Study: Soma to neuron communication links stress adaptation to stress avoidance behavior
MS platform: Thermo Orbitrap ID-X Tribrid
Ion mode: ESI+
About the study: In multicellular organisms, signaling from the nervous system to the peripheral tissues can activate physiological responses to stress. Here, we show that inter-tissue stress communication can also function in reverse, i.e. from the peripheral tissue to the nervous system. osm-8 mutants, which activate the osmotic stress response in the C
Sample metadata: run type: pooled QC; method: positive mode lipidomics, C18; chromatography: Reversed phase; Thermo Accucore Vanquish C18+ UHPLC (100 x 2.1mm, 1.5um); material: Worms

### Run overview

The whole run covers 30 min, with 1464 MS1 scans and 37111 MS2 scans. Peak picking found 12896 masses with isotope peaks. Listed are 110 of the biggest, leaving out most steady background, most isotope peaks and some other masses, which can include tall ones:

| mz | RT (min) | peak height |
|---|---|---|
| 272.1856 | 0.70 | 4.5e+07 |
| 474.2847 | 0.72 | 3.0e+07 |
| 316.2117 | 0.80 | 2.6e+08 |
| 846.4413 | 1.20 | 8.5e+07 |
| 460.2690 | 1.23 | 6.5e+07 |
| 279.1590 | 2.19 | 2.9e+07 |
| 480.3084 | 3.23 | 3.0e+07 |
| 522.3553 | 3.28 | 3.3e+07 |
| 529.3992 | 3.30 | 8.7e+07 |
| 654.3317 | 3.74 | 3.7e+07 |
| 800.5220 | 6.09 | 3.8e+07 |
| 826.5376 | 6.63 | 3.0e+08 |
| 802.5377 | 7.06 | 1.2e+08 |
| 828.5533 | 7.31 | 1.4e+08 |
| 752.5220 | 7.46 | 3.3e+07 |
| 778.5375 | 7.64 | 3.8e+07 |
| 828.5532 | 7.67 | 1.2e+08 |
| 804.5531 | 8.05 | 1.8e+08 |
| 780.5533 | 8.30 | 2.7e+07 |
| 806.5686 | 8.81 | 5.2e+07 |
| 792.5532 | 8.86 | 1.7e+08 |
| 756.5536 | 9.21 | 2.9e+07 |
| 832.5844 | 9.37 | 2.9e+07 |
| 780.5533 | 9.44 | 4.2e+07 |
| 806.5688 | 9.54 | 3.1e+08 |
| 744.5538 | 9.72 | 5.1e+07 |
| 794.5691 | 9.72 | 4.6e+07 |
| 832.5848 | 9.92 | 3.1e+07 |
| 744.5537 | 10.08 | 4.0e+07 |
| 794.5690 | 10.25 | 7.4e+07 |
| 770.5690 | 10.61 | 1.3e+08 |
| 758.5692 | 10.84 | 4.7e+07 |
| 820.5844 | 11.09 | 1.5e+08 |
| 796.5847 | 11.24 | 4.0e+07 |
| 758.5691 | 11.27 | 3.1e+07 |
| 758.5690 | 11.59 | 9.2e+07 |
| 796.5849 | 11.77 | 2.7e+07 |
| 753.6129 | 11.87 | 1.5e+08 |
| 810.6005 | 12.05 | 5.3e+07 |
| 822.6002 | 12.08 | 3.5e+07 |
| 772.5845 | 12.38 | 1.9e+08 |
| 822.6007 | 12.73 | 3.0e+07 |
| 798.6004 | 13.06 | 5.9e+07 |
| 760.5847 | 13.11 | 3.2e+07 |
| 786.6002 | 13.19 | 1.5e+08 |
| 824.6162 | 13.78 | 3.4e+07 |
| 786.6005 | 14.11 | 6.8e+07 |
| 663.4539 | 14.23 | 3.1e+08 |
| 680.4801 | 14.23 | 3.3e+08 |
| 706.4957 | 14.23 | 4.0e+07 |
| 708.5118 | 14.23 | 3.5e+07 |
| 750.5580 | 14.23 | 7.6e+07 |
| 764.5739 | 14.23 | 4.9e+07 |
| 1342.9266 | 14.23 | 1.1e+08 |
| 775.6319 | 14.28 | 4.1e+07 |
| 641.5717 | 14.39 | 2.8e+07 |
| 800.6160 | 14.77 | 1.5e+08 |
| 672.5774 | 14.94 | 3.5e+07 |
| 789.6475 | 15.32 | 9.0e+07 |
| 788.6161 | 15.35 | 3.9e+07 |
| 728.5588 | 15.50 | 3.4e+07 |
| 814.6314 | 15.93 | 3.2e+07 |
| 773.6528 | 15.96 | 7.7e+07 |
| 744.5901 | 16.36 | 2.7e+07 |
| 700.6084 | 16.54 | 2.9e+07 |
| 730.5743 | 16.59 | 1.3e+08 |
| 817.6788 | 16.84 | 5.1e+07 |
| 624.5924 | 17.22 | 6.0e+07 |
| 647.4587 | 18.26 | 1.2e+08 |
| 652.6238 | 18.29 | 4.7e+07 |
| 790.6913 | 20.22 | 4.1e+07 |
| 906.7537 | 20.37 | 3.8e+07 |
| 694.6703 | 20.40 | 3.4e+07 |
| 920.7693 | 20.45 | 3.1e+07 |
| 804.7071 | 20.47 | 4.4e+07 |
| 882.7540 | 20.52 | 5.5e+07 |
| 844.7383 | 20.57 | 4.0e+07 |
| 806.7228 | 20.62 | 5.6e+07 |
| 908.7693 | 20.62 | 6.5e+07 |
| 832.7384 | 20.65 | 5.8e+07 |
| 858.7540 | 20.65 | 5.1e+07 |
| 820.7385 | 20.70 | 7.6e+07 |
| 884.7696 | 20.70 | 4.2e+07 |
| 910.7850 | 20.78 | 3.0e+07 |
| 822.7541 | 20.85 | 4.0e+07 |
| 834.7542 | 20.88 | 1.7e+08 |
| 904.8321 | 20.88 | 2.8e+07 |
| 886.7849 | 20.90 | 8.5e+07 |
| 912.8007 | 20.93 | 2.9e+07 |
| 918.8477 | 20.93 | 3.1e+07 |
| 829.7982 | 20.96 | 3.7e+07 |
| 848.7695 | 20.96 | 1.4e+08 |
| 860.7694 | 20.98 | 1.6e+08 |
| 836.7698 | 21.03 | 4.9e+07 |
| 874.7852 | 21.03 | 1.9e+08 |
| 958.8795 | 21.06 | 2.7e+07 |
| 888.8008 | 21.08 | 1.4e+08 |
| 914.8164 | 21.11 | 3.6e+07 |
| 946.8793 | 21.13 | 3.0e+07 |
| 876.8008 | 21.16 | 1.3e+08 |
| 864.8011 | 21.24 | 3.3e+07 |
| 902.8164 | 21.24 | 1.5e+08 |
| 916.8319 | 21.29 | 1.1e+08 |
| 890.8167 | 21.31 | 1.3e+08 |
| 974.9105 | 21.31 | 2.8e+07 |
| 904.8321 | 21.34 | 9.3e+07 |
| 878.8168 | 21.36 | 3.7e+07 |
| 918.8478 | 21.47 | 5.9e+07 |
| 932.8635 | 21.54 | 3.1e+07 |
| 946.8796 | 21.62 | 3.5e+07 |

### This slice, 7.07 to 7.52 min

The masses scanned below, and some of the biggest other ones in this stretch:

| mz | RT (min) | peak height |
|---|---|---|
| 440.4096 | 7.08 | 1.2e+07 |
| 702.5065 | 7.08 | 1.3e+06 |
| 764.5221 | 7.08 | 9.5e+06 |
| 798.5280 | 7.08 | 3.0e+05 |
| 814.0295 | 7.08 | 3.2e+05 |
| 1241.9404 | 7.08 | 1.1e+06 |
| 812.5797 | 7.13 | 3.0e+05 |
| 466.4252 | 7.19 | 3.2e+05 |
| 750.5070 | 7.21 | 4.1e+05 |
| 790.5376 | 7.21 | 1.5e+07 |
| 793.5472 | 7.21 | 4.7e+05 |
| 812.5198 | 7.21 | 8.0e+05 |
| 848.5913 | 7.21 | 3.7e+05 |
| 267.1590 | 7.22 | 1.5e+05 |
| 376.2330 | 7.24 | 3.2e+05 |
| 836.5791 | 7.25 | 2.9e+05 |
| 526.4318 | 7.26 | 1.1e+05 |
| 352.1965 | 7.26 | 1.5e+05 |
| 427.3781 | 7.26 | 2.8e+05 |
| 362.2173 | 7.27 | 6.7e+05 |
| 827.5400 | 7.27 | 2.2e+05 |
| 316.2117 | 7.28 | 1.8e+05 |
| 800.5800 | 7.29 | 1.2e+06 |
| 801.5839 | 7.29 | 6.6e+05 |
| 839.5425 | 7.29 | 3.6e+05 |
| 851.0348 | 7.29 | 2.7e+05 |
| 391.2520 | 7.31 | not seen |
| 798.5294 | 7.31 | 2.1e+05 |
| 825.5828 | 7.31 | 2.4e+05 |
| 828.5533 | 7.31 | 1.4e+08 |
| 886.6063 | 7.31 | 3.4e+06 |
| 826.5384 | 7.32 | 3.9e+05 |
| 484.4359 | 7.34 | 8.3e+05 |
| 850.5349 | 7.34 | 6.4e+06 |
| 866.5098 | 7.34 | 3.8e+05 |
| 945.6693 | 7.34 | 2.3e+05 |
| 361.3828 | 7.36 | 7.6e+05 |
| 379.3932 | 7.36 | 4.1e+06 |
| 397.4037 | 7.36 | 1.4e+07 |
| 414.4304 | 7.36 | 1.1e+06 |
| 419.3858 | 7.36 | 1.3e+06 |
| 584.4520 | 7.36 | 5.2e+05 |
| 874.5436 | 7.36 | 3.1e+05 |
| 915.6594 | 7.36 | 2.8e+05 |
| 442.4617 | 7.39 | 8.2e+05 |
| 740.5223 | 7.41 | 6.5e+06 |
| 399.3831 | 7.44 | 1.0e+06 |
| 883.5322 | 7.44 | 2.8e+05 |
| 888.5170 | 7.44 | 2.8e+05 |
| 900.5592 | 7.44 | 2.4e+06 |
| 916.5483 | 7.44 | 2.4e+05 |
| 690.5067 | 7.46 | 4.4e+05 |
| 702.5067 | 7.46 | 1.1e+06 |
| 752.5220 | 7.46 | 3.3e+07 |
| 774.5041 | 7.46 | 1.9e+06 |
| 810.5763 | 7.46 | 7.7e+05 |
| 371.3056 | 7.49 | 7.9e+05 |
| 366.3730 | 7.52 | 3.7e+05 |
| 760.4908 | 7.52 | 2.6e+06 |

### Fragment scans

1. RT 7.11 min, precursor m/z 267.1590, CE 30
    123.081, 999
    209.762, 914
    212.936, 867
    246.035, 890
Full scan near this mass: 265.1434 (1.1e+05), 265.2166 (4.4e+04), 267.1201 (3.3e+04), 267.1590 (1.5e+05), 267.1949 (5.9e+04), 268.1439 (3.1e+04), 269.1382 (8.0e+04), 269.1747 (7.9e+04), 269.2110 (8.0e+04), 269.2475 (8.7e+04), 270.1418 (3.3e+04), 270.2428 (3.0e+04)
Ion formula probably C15H23O4+. This scan alone may not settle the call. Some main peaks are unassigned, so the spectrum may be mixed.

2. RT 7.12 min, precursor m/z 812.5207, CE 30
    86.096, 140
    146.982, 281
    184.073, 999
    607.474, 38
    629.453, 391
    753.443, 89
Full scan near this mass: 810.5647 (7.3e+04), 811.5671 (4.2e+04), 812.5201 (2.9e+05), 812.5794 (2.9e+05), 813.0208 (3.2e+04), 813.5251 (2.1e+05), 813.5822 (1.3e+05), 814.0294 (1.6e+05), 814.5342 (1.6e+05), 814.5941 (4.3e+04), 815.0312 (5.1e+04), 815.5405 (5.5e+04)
The ion is C45H76NNaO8P+. Class: Glycerophospholipids.

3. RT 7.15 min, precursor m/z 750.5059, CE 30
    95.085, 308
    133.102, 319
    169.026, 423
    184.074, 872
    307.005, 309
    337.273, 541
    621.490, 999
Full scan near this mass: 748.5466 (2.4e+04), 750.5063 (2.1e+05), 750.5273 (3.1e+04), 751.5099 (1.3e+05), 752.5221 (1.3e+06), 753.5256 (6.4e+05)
PC 34:6, C42H72NO8P, [M+H]+; phosphatidylcholine by its class-specific fragments.

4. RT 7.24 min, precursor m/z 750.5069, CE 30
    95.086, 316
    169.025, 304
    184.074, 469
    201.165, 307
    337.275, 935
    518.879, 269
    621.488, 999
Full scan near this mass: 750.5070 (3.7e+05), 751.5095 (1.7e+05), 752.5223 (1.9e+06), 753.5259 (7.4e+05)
Ion formula probably C42H73NO8P+.
Ranked candidates for C42H69O8P [M+NH4]+: CCC=CCC=CCC=CCC=CCC=CCCCC(=O)OC(COC(=O)CCCCCCCC=CCC=CCCCCC)COP(=O)(O)OC (29%); other (71%)

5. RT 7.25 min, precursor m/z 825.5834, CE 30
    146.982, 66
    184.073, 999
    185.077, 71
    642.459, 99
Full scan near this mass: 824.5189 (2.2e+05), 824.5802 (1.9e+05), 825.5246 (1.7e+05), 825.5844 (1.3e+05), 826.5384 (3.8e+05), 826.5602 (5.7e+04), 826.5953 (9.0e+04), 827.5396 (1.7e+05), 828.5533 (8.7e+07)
Probably PC 38:5;O, C46H82NO9P, as [M+H]+. The selected precursor is its M+1 isotope peak. The spectrum may be mixed.

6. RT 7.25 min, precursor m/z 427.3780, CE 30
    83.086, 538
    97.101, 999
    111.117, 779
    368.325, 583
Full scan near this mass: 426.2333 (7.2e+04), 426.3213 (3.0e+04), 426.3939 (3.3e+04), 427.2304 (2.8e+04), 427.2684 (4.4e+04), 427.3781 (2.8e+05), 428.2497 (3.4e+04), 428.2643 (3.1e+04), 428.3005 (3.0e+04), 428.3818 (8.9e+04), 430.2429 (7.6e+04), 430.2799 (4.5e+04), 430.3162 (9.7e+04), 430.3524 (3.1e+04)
The ion is C26H51O4+. Class: Fatty Acyls.
Ranked candidates for C26H50O4 [M+H]+: 2-(acetyloxy)tetracosanoic acid, CCCCCCCCCCCCCCCCCCCCCCC(OC(C)=O)C(=O)O (8%); CCCCCCCCCCCCCCCC(=O)OC(CCCCCCCC)C(=O)O (in silico) (5%); Diethyl docosanedioate, CCOC(=O)CCCCCCCCCCCCCCCCCCCCC(=O)OCC (5%); 2-butanoyloxydocosanoic acid, CCCCCCCCCCCCCCCCCCCCC(OC(=O)CCC)C(=O)O (4%); other (78%)

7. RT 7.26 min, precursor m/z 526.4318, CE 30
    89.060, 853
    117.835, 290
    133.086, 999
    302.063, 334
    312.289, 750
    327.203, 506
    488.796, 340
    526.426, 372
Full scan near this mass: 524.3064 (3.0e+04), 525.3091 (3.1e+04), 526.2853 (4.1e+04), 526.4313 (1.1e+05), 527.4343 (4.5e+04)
The ion is C27H60NO8+. This scan alone may not settle the call.

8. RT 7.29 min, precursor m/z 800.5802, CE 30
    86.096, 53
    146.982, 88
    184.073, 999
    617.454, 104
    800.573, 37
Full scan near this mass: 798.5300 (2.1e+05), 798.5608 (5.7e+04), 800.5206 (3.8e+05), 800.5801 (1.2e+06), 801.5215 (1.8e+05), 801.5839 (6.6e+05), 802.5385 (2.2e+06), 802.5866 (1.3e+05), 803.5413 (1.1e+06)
Ion C44H83NO9P+, likely [M+H]+ of C44H82NO9P; structure open. Class: Glycerophospholipids.

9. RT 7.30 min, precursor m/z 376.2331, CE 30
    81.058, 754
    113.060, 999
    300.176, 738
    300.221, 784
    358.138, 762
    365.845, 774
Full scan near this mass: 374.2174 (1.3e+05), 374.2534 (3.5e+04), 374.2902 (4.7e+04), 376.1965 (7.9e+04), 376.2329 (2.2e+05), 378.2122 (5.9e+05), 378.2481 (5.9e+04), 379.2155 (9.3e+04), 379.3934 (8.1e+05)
Ion formula probably C18H34NO7+. This scan alone may not settle the call. Some main peaks are unassigned, so the spectrum may be mixed.

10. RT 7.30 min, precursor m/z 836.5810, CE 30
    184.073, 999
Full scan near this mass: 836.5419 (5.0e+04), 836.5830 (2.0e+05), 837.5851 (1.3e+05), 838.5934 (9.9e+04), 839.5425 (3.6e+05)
Ion formula probably C47H83NO9P+.

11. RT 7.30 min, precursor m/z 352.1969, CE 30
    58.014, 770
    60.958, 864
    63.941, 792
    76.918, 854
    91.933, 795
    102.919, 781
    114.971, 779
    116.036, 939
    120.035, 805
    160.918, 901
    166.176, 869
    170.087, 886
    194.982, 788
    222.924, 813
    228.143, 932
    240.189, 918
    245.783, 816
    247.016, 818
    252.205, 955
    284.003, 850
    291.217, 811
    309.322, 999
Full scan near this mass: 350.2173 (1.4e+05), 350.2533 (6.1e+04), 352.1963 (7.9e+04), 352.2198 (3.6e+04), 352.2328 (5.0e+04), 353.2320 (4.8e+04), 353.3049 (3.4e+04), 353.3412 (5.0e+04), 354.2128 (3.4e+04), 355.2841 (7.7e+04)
Ion formula probably C15H30NO8+. This ion alone may not settle the call. Some main peaks are unassigned, so the spectrum may be mixed. The spectrum may be mixed.

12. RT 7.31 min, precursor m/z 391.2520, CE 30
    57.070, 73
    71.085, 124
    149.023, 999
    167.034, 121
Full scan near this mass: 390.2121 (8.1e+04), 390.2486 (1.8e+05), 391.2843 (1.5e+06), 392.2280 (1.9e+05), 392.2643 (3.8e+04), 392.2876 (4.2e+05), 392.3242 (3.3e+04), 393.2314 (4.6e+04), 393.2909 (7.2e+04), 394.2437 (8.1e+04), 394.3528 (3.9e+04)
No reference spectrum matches. No formula scored well. By mass alone: 71.085 C5H11+, 57.070 C4H9+.

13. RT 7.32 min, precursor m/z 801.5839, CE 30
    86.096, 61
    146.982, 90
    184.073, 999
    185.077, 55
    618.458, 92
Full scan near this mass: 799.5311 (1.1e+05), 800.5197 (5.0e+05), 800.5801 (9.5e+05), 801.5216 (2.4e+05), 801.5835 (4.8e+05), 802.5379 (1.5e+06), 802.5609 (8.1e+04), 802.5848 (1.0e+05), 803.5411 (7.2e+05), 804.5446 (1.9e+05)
Probably PC 36:3;O, C44H82NO9P, as [M+H]+. The selected precursor is its M+1 isotope peak.

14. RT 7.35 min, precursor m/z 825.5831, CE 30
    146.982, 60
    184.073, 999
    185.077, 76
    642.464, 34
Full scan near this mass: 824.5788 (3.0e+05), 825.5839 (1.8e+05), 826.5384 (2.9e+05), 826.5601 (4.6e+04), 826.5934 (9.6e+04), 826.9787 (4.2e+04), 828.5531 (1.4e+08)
Probably PC 38:5;O, C46H82NO9P, as [M+H]+. The selected precursor is its M+1 isotope peak.

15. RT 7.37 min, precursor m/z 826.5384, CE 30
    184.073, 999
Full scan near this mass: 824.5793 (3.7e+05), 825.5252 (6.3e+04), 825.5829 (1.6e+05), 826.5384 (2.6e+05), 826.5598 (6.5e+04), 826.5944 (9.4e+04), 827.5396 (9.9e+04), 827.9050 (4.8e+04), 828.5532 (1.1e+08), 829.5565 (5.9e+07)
[M+H]+ of PC 40:10, C48H76NO8P.

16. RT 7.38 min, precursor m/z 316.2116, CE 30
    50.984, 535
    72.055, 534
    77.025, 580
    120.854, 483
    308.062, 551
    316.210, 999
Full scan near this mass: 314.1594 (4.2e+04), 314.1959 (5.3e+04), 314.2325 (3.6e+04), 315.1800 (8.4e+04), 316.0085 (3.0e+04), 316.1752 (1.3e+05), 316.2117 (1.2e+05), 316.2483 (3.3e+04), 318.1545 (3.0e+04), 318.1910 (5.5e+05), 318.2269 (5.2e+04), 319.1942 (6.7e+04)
Ion formula probably C16H30NO5+. This scan alone may not settle the call. Some main peaks are unassigned, so the spectrum may be mixed. The spectrum may be mixed.

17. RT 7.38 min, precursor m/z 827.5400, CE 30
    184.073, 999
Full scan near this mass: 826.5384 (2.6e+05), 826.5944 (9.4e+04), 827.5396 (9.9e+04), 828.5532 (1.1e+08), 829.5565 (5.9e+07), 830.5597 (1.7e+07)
Probably PC 40:10, C48H76NO8P, as [M+H]+. The selected precursor is its M+1 isotope peak.

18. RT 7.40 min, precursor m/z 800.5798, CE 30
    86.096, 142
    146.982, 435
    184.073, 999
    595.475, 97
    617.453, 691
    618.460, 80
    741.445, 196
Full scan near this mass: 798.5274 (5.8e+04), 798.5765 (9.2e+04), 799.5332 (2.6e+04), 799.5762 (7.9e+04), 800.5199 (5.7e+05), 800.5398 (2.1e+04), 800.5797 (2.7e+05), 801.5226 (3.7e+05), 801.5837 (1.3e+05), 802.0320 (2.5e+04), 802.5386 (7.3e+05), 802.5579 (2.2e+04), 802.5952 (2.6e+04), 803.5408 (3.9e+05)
Ion C44H83NO9P+, likely [M+H]+ of C44H82NO9P; structure open. Class: Glycerophospholipids. The spectrum may be mixed.

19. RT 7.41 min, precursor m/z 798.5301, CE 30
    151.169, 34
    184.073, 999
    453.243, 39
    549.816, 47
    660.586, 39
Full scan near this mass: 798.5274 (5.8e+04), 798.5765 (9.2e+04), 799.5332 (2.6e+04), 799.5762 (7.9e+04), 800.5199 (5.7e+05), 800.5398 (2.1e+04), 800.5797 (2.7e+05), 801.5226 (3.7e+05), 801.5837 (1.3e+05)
Ion formula probably C43H77NO10P+. This scan alone may not settle the call. The spectrum may be mixed.

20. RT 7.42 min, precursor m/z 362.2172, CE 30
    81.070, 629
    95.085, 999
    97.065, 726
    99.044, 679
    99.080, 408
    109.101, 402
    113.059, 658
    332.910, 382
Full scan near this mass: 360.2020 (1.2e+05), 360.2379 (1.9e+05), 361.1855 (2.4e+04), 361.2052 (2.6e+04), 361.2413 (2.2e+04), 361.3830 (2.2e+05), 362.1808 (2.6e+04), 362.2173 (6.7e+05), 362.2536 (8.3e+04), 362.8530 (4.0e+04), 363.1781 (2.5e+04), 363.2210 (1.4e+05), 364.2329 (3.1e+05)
Ion formula probably C17H32NO7+. This scan alone may not settle the call.

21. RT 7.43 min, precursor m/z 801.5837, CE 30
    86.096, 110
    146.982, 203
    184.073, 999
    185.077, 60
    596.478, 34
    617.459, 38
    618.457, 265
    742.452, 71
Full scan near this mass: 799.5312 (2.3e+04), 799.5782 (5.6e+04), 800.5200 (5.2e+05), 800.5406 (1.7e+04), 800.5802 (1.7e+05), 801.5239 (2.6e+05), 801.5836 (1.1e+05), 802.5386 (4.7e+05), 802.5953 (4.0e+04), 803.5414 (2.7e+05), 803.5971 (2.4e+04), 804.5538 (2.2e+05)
Ion formula probably C44H83NO9P+. Class: Glycerophospholipids. The selected precursor is its M+1 isotope peak. The spectrum may be mixed.

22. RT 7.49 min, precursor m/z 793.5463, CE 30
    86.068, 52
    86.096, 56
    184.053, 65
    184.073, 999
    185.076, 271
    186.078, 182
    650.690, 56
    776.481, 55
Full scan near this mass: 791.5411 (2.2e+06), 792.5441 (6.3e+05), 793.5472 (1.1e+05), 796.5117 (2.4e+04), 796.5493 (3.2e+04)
Ion formula probably C44H78N2O8P+. This ion alone may not settle the call.

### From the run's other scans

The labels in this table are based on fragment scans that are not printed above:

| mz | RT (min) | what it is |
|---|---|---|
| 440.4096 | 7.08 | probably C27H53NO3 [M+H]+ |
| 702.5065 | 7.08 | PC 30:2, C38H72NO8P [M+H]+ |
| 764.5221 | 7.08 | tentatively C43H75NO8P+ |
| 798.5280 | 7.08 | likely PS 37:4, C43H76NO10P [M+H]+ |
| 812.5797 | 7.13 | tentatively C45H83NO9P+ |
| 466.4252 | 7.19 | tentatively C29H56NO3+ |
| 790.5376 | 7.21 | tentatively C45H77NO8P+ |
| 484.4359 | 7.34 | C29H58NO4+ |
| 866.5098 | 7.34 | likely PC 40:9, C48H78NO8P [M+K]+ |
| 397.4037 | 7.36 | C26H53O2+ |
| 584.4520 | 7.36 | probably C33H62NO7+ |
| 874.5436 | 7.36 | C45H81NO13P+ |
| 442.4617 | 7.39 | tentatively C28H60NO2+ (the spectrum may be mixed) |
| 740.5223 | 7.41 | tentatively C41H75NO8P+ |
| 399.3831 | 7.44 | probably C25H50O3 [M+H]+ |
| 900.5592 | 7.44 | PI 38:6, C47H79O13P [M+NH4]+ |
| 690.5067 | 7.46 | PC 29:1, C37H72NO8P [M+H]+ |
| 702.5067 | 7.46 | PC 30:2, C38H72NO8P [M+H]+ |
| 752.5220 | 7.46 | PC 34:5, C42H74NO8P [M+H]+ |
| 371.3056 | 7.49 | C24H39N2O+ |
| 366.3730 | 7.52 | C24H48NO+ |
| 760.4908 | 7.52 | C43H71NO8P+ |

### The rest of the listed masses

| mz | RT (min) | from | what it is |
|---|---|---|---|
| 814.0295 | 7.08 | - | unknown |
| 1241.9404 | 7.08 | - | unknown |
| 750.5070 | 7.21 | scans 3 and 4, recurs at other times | PC 34:6, C42H72NO8P [M+H]+ (perhaps background, or a peak's tail) |
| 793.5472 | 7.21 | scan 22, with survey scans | probably an isotope peak of 790.5376, and not the ion that its scan alone suggests |
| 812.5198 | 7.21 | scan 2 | C45H76NNaO8P+ |
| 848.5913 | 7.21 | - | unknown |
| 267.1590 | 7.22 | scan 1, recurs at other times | tentatively C15H23O4+ (the spectrum may be mixed) (perhaps background, or a peak's tail) |
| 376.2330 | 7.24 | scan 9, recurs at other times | tentatively C18H34NO7+ (the spectrum may be mixed) (perhaps background, or a peak's tail) |
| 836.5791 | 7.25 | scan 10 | tentatively C47H83NO9P+ |
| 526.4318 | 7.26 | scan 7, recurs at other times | probably C27H60NO8+ (perhaps background, or a peak's tail) |
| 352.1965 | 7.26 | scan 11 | tentatively C15H30NO8+ (the spectrum may be mixed) |
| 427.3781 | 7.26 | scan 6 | C26H51O4+ |
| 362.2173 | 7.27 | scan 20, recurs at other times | tentatively C17H32NO7+ (perhaps background, or a peak's tail) |
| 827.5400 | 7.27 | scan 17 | perhaps an isotope peak of C48H77NO8P+ |
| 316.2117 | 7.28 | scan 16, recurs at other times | tentatively C16H30NO5+ (the spectrum may be mixed) (perhaps background, or a peak's tail) |
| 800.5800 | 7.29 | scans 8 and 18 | probably C44H82NO9P [M+H]+ |
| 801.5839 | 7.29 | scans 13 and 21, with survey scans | probably an isotope peak of 800.5800 |
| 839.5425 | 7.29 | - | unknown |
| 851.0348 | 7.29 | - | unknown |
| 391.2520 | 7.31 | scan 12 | unknown |
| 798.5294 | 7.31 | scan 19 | tentatively C43H77NO10P+ (the spectrum may be mixed) |
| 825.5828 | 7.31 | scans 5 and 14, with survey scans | probably an isotope peak of 824.5788 |
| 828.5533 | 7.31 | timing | probably [M+H]+ of the molecule that gives 866.5098 (likely PC 40:9) |
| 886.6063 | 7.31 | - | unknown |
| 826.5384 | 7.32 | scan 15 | PC 40:10, C48H76NO8P [M+H]+ |
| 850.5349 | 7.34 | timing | probably [M+Na]+ of the molecule that gives 866.5098 (likely PC 40:9) |
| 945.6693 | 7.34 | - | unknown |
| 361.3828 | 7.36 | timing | probably [M+H-2H2O]+ of the molecule that gives 397.4037 (C26H52O2) |
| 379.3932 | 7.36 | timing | probably [M+H-H2O]+ of the molecule that gives 397.4037 (C26H52O2) |
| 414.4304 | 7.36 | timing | probably [M+NH4]+ of the molecule that gives 397.4037 (C26H52O2) |
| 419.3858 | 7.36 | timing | probably [M+Na]+ of the molecule that gives 397.4037 (C26H52O2) |
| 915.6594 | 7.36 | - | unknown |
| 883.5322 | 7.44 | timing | probably [M+H]+ of the molecule that gives 900.5592 (PI 38:6) |
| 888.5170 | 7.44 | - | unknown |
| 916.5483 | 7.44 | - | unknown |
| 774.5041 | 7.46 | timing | probably [M+Na]+ of the molecule that gives 752.5220 (PC 34:5) |
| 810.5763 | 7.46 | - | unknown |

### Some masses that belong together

- At 7.34 min, 3 masses probably come from one molecule, likely PC 40:9 (C48H78NO8P): 866.5098 [M+K]+, 828.5533 [M+H]+ and 850.5349 [M+Na]+.
- At 7.36 min, 5 masses probably come from one molecule, C26H52O2: 397.4037 [M+H]+, 419.3858 [M+Na]+, 414.4304 [M+NH4]+, 379.3932 [M+H-H2O]+ and 361.3828 [M+H-2H2O]+.
- At 7.44 min, 2 masses probably come from one molecule, PI 38:6 (C47H79O13P): 900.5592 [M+NH4]+ and 883.5322 [M+H]+.
- At 7.46 min, 2 masses probably come from one molecule, PC 34:5 (C42H74NO8P): 752.5220 [M+H]+ and 774.5041 [M+Na]+.